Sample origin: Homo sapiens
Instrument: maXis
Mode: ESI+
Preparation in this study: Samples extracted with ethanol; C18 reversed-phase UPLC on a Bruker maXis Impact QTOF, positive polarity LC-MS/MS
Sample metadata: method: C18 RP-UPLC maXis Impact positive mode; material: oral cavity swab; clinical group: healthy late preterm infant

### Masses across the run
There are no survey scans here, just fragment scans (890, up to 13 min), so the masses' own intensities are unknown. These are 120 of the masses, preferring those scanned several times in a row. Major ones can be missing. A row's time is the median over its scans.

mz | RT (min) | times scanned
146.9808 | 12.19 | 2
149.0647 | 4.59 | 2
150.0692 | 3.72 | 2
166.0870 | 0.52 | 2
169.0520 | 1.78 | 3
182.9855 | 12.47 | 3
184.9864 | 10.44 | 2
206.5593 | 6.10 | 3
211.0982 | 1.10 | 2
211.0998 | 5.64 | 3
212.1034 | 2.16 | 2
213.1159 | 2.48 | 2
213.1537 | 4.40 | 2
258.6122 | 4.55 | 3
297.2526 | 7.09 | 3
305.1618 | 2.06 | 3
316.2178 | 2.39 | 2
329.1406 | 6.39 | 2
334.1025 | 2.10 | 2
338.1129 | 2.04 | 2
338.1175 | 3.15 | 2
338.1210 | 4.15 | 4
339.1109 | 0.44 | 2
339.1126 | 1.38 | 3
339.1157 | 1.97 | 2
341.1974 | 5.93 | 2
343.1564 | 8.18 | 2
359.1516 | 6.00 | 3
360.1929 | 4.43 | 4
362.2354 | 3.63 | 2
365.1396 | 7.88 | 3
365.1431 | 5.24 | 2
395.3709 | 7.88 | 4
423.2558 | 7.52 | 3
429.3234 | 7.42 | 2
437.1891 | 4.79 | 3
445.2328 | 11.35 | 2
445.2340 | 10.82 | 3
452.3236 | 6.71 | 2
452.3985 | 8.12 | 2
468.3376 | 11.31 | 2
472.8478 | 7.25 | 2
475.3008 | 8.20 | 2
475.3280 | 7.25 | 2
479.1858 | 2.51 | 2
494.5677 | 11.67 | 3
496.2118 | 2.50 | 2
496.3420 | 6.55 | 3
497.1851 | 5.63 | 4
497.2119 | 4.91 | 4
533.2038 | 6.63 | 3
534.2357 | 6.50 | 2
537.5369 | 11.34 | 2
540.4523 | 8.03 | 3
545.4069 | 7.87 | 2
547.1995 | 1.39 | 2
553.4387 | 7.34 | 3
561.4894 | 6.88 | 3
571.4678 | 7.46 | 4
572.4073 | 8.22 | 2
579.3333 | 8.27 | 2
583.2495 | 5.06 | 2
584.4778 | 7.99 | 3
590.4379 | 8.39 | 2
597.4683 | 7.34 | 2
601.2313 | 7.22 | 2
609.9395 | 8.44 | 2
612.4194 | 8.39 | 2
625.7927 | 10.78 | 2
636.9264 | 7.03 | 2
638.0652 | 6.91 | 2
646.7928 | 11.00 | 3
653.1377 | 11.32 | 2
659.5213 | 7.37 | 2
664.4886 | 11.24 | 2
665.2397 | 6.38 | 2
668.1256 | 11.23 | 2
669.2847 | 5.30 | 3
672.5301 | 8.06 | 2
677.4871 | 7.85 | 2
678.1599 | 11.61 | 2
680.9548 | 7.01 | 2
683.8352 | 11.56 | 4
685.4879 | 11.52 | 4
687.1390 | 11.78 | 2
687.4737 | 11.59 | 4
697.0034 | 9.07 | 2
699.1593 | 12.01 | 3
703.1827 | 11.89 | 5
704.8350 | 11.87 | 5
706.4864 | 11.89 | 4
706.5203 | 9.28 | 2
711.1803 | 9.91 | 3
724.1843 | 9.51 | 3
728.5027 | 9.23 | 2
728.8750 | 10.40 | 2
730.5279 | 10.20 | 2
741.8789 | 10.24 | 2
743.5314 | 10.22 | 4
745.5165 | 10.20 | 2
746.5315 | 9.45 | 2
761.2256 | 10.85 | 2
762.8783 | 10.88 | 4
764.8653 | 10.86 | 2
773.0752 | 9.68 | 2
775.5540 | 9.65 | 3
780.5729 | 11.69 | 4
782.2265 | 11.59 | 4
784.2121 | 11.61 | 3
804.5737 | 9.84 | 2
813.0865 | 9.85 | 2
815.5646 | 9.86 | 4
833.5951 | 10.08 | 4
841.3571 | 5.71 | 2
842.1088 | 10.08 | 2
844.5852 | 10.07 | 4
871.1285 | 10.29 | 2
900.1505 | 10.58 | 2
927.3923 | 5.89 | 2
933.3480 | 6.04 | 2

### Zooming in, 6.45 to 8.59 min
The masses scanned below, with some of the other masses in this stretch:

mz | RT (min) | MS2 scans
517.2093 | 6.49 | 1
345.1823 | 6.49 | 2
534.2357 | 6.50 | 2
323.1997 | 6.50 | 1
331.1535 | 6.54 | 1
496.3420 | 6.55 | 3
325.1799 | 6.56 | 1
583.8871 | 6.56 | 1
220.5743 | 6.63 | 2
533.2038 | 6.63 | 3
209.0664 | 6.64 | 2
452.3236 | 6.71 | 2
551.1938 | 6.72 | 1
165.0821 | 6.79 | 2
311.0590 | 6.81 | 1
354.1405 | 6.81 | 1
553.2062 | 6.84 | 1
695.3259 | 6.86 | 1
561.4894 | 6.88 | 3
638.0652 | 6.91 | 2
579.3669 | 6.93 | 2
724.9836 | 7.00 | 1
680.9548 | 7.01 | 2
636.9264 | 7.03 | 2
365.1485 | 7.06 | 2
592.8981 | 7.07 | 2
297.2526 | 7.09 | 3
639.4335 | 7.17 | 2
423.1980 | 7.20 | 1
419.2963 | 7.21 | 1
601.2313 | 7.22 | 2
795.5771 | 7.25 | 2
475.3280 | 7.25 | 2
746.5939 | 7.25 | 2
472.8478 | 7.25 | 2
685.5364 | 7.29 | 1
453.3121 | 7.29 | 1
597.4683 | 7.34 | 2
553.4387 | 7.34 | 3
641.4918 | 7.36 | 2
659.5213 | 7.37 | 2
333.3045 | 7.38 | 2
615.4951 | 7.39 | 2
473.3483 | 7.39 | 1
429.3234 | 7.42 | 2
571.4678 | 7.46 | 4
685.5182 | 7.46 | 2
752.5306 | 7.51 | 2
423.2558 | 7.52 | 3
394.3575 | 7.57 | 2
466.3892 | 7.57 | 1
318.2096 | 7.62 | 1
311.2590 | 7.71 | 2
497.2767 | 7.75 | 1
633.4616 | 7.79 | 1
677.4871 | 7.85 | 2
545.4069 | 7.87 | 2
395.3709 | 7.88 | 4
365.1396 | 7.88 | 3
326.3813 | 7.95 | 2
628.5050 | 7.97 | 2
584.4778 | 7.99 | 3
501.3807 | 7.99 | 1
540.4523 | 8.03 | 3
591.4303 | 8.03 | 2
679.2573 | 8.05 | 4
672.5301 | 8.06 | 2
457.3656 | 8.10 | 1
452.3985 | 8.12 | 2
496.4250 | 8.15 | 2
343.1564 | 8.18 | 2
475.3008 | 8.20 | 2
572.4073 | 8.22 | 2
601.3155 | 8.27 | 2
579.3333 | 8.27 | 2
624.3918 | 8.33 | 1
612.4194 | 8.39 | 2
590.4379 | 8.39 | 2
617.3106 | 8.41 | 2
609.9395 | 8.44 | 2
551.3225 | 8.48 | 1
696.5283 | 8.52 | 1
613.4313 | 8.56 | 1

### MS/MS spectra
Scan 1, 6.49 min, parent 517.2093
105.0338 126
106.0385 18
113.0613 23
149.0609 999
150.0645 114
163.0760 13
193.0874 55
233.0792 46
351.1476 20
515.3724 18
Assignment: Best ion formula, uncertain: C27H33O10+. Class: Benzene and substituted derivatives.
Annotated peaks: 233.0792 C13H13O4+; 193.0874 C11H13O3+; 149.0609 C9H9O2+; 105.0338 C7H5O+

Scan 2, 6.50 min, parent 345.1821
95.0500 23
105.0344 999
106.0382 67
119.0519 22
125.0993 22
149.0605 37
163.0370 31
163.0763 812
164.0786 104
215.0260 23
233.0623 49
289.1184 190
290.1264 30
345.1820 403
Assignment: C15H31NaO5P+; most likely C15H31O5P as [M+Na]+. No structure assigned. This scan alone may not settle the call.
Candidates for C15H31O5P [M+Na]+, with the chance of each: butyl 3-dibutoxyphosphorylpropanoate, CCCCOC(=O)CCP(=O)(OCCCC)OCCCC: 33%; butyl 2-dibutoxyphosphorylpropanoate, CCCCOC(=O)C(C)P(=O)(OCCCC)OCCCC: 5%; not listed: 62%
Annotated peaks: 345.1820 precursor; 289.1184 C11H23NaO5P+ (loss of C4H8); 163.0763 C10H11O2+; 105.0344 C7H5O+

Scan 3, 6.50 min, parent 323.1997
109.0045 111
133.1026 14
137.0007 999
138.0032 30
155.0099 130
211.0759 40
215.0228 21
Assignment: Comes out with scan 2, and together they fit one molecule, C15H31O5P, as [M+Na]+ there and [M+H]+ here. Likely butyl 3-dibutoxyphosphorylpropanoate, CCCCOC(=O)CCP(=O)(OCCCC)OCCCC (C15H31O5P, [M+H]+). Class: Organic phosphonic acids and derivatives.
Candidates for C15H31O5P [M+H]+, with the chance of each: butyl 3-dibutoxyphosphorylpropanoate, CCCCOC(=O)CCP(=O)(OCCCC)OCCCC: 72%; not listed: 28%
Annotated peaks: 211.0759 C7H16O5P+; 155.0099 C3H8O5P+; 137.0007 C3H6O4P+; 109.0045 C2H6O3P+

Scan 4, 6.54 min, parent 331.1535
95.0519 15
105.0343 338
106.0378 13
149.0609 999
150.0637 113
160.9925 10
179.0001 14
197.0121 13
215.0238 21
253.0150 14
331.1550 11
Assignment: Best ion formula, uncertain: C19H23O5+. The call may need more than this one scan.
Annotated peaks: 331.1550 precursor; 149.0609 C9H9O2+; 105.0343 C7H5O+

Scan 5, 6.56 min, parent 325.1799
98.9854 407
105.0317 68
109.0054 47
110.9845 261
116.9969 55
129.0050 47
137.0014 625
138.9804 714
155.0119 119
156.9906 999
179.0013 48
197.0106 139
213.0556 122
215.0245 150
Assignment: C14H30O6P+; most likely C14H29O6P as [M+H]+. No structure assigned.
Candidates for C14H29O6P [M+H]+, with the chance of each: CCCCOC(=O)COP(=O)(OCCCC)OCCCC (in silico): 10%; not listed: 90%
Annotated peaks: 156.9906 C2H6O6P+; 138.9804 C2H4O5P+; 137.0014 C3H6O4P+; 110.9845 CH4O4P+; 109.0054 C2H6O3P+; 98.9854 H4O4P+

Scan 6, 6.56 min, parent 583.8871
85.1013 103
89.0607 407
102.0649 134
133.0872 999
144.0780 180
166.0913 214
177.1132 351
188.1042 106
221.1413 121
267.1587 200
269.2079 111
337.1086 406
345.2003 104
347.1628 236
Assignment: Low-mass fragments fit 89.0607 C4H9O2+, 85.1013 C6H13+.

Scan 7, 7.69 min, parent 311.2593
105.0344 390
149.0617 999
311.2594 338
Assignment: Best ion formula, uncertain: C19H35O3+. This ion alone may not settle the call. Much of the strong signal is not assigned to this ion.

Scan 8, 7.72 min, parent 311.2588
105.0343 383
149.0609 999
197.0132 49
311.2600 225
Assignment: Best ion formula, uncertain: C19H35O3+. This ion alone may not settle the call.

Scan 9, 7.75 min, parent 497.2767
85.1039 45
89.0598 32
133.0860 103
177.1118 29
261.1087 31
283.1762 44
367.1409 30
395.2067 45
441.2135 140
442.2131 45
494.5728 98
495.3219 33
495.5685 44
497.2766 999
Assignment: Best ion formula, uncertain: C24H42NaO9+. This scan alone may not settle the call.
Annotated peaks: 497.2766 precursor; 441.2135 C20H34NaO9+ (loss of C4H8); 367.1409 C16H24NaO8+; 283.1762 C12H27O7+; 261.1087 C13H18NaO4+; 177.1118 C8H17O4+; 133.0860 C6H13O3+; 89.0598 C4H9O2+

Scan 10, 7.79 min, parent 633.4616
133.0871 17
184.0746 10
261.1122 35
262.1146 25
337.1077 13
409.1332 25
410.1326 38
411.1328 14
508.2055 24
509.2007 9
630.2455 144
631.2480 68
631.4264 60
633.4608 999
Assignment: Best ion formula, uncertain: C32H66NaO10+. This ion alone may not settle the call.

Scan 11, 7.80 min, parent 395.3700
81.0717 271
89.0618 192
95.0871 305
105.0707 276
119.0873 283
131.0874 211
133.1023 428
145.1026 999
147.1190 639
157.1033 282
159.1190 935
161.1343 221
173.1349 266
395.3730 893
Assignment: C29H47+; most likely C29H50O2 as [M+H-2H2O]+. No structure assigned. Class: Steroids and steroid derivatives.
Annotated peaks: 161.1343 C12H17+; 157.1033 C12H13+; 145.1026 C11H13+; 133.1023 C10H13+; 131.0874 C10H11+; 119.0873 C9H11+; 105.0707 C8H9+; 95.0871 C7H11+; 81.0717 C6H9+

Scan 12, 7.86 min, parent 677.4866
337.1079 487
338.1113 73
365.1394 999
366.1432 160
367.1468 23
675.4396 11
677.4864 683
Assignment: Best ion formula, uncertain: C34H70NaO11+. This ion alone may not settle the call.

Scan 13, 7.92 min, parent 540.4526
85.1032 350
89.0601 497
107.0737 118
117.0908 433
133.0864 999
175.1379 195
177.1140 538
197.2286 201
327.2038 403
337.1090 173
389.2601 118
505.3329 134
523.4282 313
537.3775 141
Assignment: Tentatively CCCCCCCCCCCCCCOCCOCCOCCOCCOCCOCCOCCO or a related isomer (C28H58O8, [M+NH4]+). This scan alone may not settle the call.
Annotated peaks: 327.2038 C14H31O8+; 197.2286 C14H29+; 117.0908 C6H13O2+; 85.1032 C6H13+

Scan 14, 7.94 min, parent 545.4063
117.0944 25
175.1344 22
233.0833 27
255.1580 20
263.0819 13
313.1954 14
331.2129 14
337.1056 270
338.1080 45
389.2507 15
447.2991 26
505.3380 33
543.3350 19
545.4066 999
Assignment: Best ion formula, uncertain: C28H58NaO8+. This ion alone may not settle the call.

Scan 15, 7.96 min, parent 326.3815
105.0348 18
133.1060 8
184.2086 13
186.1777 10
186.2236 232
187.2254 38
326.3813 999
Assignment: Tentatively Didecyl-dimethylammonium, CCCCCCCCCC[N+](C)(C)CCCCCCCCCC or a related isomer (C22H48N, [M]+). Class: Organonitrogen compounds. This scan alone may not settle the call.
Annotated peaks: 326.3813 precursor; 186.2236 C12H28N+

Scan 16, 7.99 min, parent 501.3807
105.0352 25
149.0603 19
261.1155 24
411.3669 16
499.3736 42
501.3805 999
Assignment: Best ion formula, uncertain: C26H54NaO7+. This ion alone may not settle the call.

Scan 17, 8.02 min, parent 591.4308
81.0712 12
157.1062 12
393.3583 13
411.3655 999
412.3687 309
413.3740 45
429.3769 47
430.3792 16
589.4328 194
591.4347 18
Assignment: C35H59O7+; most likely C35H58O7 as [M+H]+. No structure assigned. This scan alone may not settle the call.
Candidates for C35H58O7 [M+H]+, with the chance of each: CCC(CCC(C)C1CCC2C3C(=O)C=C4CC(OC5OC(CO)C(O)C(O)C5O)CCC4(C)C3CCC12C)C(C)C: 38%; not listed: 62%
Annotated peaks: 429.3769 C29H49O2+; 411.3655 C29H47O+

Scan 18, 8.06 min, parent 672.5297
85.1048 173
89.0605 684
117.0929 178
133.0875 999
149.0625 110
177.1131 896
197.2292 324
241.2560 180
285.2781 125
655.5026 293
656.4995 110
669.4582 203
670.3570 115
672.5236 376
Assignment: C34H74NO11+; most likely C34H70O11 as [M+NH4]+. No structure assigned. This scan alone may not settle the call.
Candidates for C34H70O11 [M+NH4]+, with the chance of each: CCCCCCCCCCCCCCOCCOCCOCCOCCOCCOCCOCCOCCOCCOCCO: 36%; not listed: 64%
Annotated peaks: 672.5236 precursor; 656.4995 C33H70NO11+ (loss of CH4); 655.5026 C34H71O11+ (loss of NH3); 285.2781 C18H37O2+; 177.1131 C8H17O4+; 133.0875 C6H13O3+; 117.0929 C6H13O2+; 89.0605 C4H9O2+

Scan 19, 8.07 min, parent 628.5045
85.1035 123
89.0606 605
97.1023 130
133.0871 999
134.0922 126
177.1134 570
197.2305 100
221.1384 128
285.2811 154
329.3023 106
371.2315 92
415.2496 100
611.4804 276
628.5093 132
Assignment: Best ion formula, uncertain: C32H70NO10+. This scan alone may not settle the call.
Candidates for C32H66O10 [M+NH4]+, with the chance of each: CCCCCCCCCCCCCCOCCOCCOCCOCCOCCOCCOCCOCCOCCO: 30%; CCCCCCCCOCCOCCOCCOCCOCCOCCOCCOCCOCCOCCCCCC: 4%; CCCCCCCOCCOCCOCCOCCOCCOCCOCCOCCOCCOCCCCCCC: 3%; not listed: 63%
Annotated peaks: 611.4804 C32H67O10+ (loss of NH3); 415.2496 C18H39O10+; 371.2315 C16H35O9+; 329.3023 C20H41O3+; 285.2811 C18H37O2+; 221.1384 C10H21O5+; 177.1134 C8H17O4+; 133.0871 C6H13O3+; 97.1023 C7H13+; 89.0606 C4H9O2+

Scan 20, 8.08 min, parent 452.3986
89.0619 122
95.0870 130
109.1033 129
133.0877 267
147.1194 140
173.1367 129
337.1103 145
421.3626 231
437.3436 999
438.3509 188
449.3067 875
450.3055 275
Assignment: Low-mass fragments fit 109.1033 C8H13+, 95.0870 C7H11+.

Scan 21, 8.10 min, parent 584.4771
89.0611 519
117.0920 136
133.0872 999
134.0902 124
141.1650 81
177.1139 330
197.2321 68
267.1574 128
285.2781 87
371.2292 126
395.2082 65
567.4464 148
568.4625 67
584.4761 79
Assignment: Tentatively CCCCCCCCCCCCCCOCCOCCOCCOCCOCCOCCOCCOCCO or a related isomer (C30H62O9, [M+NH4]+). This scan alone may not settle the call.
Annotated peaks: 584.4761 precursor; 567.4464 C30H63O9+ (loss of NH3); 371.2292 C16H35O9+; 285.2781 C18H37O2+; 267.1574 C15H23O4+; 177.1139 C8H17O4+; 141.1650 C10H21+; 133.0872 C6H13O3+; 117.0920 C6H13O2+; 89.0611 C4H9O2+

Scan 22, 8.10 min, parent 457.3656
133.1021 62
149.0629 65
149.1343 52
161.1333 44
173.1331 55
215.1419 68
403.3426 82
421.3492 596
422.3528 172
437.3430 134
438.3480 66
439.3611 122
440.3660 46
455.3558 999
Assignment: Low-mass fragments fit 149.1343 C11H17+. Candidate ion formulas, none certain: C30H49O3+, score 0.34.

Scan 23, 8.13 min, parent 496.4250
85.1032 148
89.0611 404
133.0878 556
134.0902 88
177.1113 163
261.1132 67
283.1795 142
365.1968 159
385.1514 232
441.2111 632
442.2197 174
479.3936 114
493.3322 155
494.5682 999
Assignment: Best ion formula, uncertain: C26H58NO7+. This scan alone may not settle the call. Much of the strong signal is not assigned to this ion.

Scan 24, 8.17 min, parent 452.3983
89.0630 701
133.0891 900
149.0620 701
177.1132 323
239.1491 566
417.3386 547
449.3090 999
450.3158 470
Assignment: Best ion formula, uncertain: C24H54NO6+. This scan alone may not settle the call. Much of the strong signal is not assigned to this ion.

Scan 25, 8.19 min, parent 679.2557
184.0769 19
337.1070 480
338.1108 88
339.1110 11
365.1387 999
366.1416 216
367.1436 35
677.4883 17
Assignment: Candidate ion formulas, none certain: C40H39O10+, score 0.20.

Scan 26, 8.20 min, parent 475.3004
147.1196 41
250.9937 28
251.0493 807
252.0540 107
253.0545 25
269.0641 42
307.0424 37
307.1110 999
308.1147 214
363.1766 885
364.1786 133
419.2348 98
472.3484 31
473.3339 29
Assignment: C28H44O4P+; most likely C28H43O4P as [M+H]+. No structure assigned. Class: Organic phosphoric acids and derivatives.
Annotated peaks: 419.2348 C24H36O4P+ (loss of C4H8); 363.1766 C20H28O4P+; 307.1110 C16H20O4P+

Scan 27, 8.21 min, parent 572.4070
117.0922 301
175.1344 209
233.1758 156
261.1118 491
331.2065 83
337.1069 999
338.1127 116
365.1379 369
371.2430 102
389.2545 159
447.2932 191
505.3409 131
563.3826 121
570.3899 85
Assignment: Unknown.

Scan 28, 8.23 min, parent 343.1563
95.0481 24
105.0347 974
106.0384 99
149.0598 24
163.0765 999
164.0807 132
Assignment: Tentatively Di(propylene glycol) dibenzoate, CC(COCC(C)OC(=O)c1ccccc1)OC(=O)c1ccccc1 (C20H22O5, [M+H]+). Class: Benzene and substituted derivatives.
Candidates for C20H22O5 [M+H]+, with the chance of each: Di(propylene glycol) dibenzoate, CC(COCC(C)OC(=O)c1ccccc1)OC(=O)c1ccccc1: 61%; 2-(2-benzoyloxypropoxy)propyl benzoate, CC(COC(=O)c1ccccc1)OCC(C)OC(=O)c1ccccc1: 11%; 3-(3-benzoyloxypropoxy)propyl benzoate, O=C(OCCCOCCCOC(=O)c1ccccc1)c1ccccc1: 10%; 2-(1-benzoyloxypropan-2-yloxy)propyl benzoate, CC(COC(=O)c1ccccc1)OC(C)COC(=O)c1ccccc1: 9%; not listed: 9%
Annotated peaks: 163.0765 C10H11O2+; 105.0347 C7H5O+

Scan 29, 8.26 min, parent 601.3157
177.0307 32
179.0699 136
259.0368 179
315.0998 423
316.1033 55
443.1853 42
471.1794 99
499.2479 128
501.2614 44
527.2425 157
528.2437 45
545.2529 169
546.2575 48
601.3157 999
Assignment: C28H51NaO10P+; most likely C28H51O10P as [M+Na]+. No structure assigned. This scan alone may not settle the call.
Annotated peaks: 601.3157 precursor; 545.2529 C24H43NaO10P+ (loss of C4H8); 527.2425 C24H41NaO9P+ (loss of C4H10O); 471.1794 C20H33NaO9P+

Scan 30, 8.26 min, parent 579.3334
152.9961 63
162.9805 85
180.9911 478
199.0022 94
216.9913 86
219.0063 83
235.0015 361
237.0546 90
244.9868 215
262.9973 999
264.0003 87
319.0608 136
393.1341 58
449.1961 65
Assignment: Appears at about the same time as scan 29, and together they fit one molecule, C28H51O10P, as [M+Na]+ there and [M+H]+ here. That would make the ion C28H52O10P+.

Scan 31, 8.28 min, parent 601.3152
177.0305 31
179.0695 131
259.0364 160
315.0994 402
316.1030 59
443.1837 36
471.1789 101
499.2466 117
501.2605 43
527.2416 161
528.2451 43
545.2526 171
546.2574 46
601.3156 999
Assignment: C28H51NaO10P+; most likely C28H51O10P as [M+Na]+. No structure assigned. This scan alone may not settle the call.
Annotated peaks: 601.3156 precursor; 545.2526 C24H43NaO10P+ (loss of C4H8); 527.2416 C24H41NaO9P+ (loss of C4H10O); 471.1789 C20H33NaO9P+; 443.1837 C19H33NaO8P+

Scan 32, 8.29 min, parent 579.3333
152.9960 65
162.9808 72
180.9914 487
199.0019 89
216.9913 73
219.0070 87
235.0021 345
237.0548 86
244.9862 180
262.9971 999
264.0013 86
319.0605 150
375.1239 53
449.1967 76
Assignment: Comes out with scan 29, and together they fit one molecule, C28H51O10P, as [M+Na]+ there and [M+H]+ here. The ion is then C28H52O10P+.

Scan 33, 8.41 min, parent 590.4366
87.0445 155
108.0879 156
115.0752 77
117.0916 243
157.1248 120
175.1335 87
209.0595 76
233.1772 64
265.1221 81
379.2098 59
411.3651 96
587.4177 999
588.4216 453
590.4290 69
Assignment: Low-mass fragments fit 87.0445 C4H7O2+. Candidate ion formulas, none certain: C30H60N3O8+, score 0.14.

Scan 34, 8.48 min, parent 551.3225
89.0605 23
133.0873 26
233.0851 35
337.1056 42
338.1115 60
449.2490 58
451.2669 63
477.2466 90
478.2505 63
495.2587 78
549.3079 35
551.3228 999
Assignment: Best ion formula, uncertain: C33H44FN2O4+. This scan alone may not settle the call.
Candidates for C33H43FN2O4 [M+H]+, with the chance of each: Cc1nc2c(cc(C3CCC(C)(C)CC3)n2C)c(-c2cc(F)c3c(c2C)CCCO3)c1C(OC(C)(C)C)C(=O)O: 27%; not listed: 73%
Annotated peaks: 551.3228 precursor; 477.2466 C30H34FO4+ (loss of C3H10N2)

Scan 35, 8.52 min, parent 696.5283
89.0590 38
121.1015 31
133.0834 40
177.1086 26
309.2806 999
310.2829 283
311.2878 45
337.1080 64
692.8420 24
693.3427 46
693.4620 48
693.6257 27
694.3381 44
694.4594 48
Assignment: Tentatively CCCCCCCCC=CCCCCCCCC(=O)OCCOCCOCCOCCOCCOCCOCCOCCOCCO or a related isomer (C36H70O11, [M+NH4]+). This ion alone may not settle the call.
Annotated peaks: 309.2806 C20H37O2+

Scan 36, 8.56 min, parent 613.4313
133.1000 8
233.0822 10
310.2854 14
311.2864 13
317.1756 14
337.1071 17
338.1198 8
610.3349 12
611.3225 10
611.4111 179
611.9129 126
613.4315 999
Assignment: Ion formula C32H62NaO9+; adduct and structure open. This ion alone may not settle the call.

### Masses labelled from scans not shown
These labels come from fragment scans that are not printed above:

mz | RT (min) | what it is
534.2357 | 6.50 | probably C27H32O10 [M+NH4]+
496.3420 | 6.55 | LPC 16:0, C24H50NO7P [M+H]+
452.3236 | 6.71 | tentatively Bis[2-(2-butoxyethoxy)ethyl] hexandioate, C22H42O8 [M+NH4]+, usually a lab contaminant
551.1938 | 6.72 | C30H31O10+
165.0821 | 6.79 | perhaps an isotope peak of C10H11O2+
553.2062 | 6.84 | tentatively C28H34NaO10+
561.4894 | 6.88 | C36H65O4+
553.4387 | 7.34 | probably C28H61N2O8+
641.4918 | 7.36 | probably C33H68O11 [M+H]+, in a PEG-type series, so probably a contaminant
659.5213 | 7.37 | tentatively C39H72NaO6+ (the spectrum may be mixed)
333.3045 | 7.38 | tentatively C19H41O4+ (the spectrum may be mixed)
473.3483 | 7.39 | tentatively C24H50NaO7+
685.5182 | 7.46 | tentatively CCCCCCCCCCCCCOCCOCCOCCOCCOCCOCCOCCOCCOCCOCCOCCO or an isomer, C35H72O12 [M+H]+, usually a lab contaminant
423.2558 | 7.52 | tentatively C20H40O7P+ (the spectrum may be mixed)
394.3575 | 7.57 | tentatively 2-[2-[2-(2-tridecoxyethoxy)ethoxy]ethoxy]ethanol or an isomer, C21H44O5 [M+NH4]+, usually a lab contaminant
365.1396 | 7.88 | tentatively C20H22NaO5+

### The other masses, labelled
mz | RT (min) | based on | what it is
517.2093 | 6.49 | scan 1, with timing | probably [M+H]+ of the molecule that gives 534.2357 (C27H32O10)
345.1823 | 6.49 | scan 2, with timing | probably [M+Na]+ of the molecule that gives 323.1997 (likely butyl 3-dibutoxyphosphorylpropanoate), usually a lab contaminant
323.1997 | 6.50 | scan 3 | likely butyl 3-dibutoxyphosphorylpropanoate, C15H31O5P [M+H]+, usually a lab contaminant
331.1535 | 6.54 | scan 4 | tentatively C19H23O5+
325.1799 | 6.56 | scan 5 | probably C14H29O6P [M+H]+
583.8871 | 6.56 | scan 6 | no label
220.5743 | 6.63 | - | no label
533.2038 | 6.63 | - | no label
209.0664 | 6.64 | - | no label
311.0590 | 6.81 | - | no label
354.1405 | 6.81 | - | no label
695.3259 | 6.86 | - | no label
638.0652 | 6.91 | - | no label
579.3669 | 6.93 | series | probably an ethoxylated polymer, in a series 44.026 Da apart in neutral mass
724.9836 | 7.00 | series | probably an ethoxylated polymer, in a series 44.026 Da apart in neutral mass
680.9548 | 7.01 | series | probably an ethoxylated polymer, in a series 44.026 Da apart in neutral mass
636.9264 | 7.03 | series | probably an ethoxylated polymer, in a series 44.026 Da apart in neutral mass
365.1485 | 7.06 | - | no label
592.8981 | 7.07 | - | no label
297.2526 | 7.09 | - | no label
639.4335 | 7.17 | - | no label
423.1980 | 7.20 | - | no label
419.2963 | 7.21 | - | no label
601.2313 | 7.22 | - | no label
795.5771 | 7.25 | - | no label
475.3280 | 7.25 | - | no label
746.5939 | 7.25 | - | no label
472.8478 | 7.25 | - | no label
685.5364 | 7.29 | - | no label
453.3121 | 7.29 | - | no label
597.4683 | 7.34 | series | probably an ethoxylated polymer, in a series 44.026 Da apart in neutral mass
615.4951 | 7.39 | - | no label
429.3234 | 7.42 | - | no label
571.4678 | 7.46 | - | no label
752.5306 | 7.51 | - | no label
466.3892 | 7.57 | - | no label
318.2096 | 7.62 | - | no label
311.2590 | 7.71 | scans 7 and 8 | tentatively C19H35O3+ (the spectrum may be mixed)
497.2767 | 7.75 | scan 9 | tentatively C24H42NaO9+
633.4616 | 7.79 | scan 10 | tentatively C32H66NaO10+
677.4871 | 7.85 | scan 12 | tentatively C34H70NaO11+
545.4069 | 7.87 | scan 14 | tentatively C28H58NaO8+
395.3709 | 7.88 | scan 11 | probably C29H50O2 [M+H-2H2O]+
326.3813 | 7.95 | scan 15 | tentatively Didecyl-dimethylammonium or an isomer, C22H48N [M]+, usually a lab contaminant
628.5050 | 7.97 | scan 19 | tentatively C32H70NO10+, in a PEG-type series, so probably a contaminant
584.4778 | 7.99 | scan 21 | tentatively CCCCCCCCCCCCCCOCCOCCOCCOCCOCCOCCOCCOCCO or an isomer, C30H62O9 [M+NH4]+, usually a lab contaminant
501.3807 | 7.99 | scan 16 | tentatively C26H54NaO7+
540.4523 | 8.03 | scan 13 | tentatively CCCCCCCCCCCCCCOCCOCCOCCOCCOCCOCCOCCO or an isomer, C28H58O8 [M+NH4]+, usually a lab contaminant
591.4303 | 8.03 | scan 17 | probably C35H58O7 [M+H]+
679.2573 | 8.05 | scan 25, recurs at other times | no label (perhaps background, or a peak's tail)
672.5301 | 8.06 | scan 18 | probably C34H70O11 [M+NH4]+, in a PEG-type series, so probably a contaminant
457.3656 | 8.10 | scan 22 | no label
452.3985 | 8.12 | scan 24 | tentatively C24H54NO6+ (the spectrum may be mixed), in a PEG-type series, so probably a contaminant
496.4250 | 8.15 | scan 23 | tentatively C26H58NO7+ (the spectrum may be mixed), in a PEG-type series, so probably a contaminant
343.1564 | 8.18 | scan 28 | tentatively Di(propylene glycol) dibenzoate, C20H22O5 [M+H]+, usually a lab contaminant
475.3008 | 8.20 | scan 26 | probably C28H43O4P [M+H]+
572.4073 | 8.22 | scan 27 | no label
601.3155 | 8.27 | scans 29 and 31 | probably C28H51O10P [M+Na]+
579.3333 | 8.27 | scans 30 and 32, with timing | probably [M+H]+ of the molecule that gives 601.3155 (C28H51O10P)
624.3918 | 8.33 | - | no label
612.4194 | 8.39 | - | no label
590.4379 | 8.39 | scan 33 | no label
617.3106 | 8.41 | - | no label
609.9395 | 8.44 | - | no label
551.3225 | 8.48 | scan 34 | tentatively C33H44FN2O4+
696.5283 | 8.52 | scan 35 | tentatively CCCCCCCCC=CCCCCCCCC(=O)OCCOCCOCCOCCOCCOCCOCCOCCOCCO or an isomer, C36H70O11 [M+NH4]+, usually a lab contaminant
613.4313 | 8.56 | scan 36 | probably C32H62NaO9+

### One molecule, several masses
- At 6.50 min, 2 masses probably come from one molecule, C27H32O10: 534.2357 [M+NH4]+ and 517.2093 [M+H]+.
- At 6.50 min, 2 masses probably come from one molecule, likely butyl 3-dibutoxyphosphorylpropanoate (C15H31O5P), usually a lab contaminant: 323.1997 [M+H]+ and 345.1823 [M+Na]+.
- At 8.27 min, 2 masses probably come from one molecule, C28H51O10P: 601.3155 [M+Na]+ and 579.3333 [M+H]+.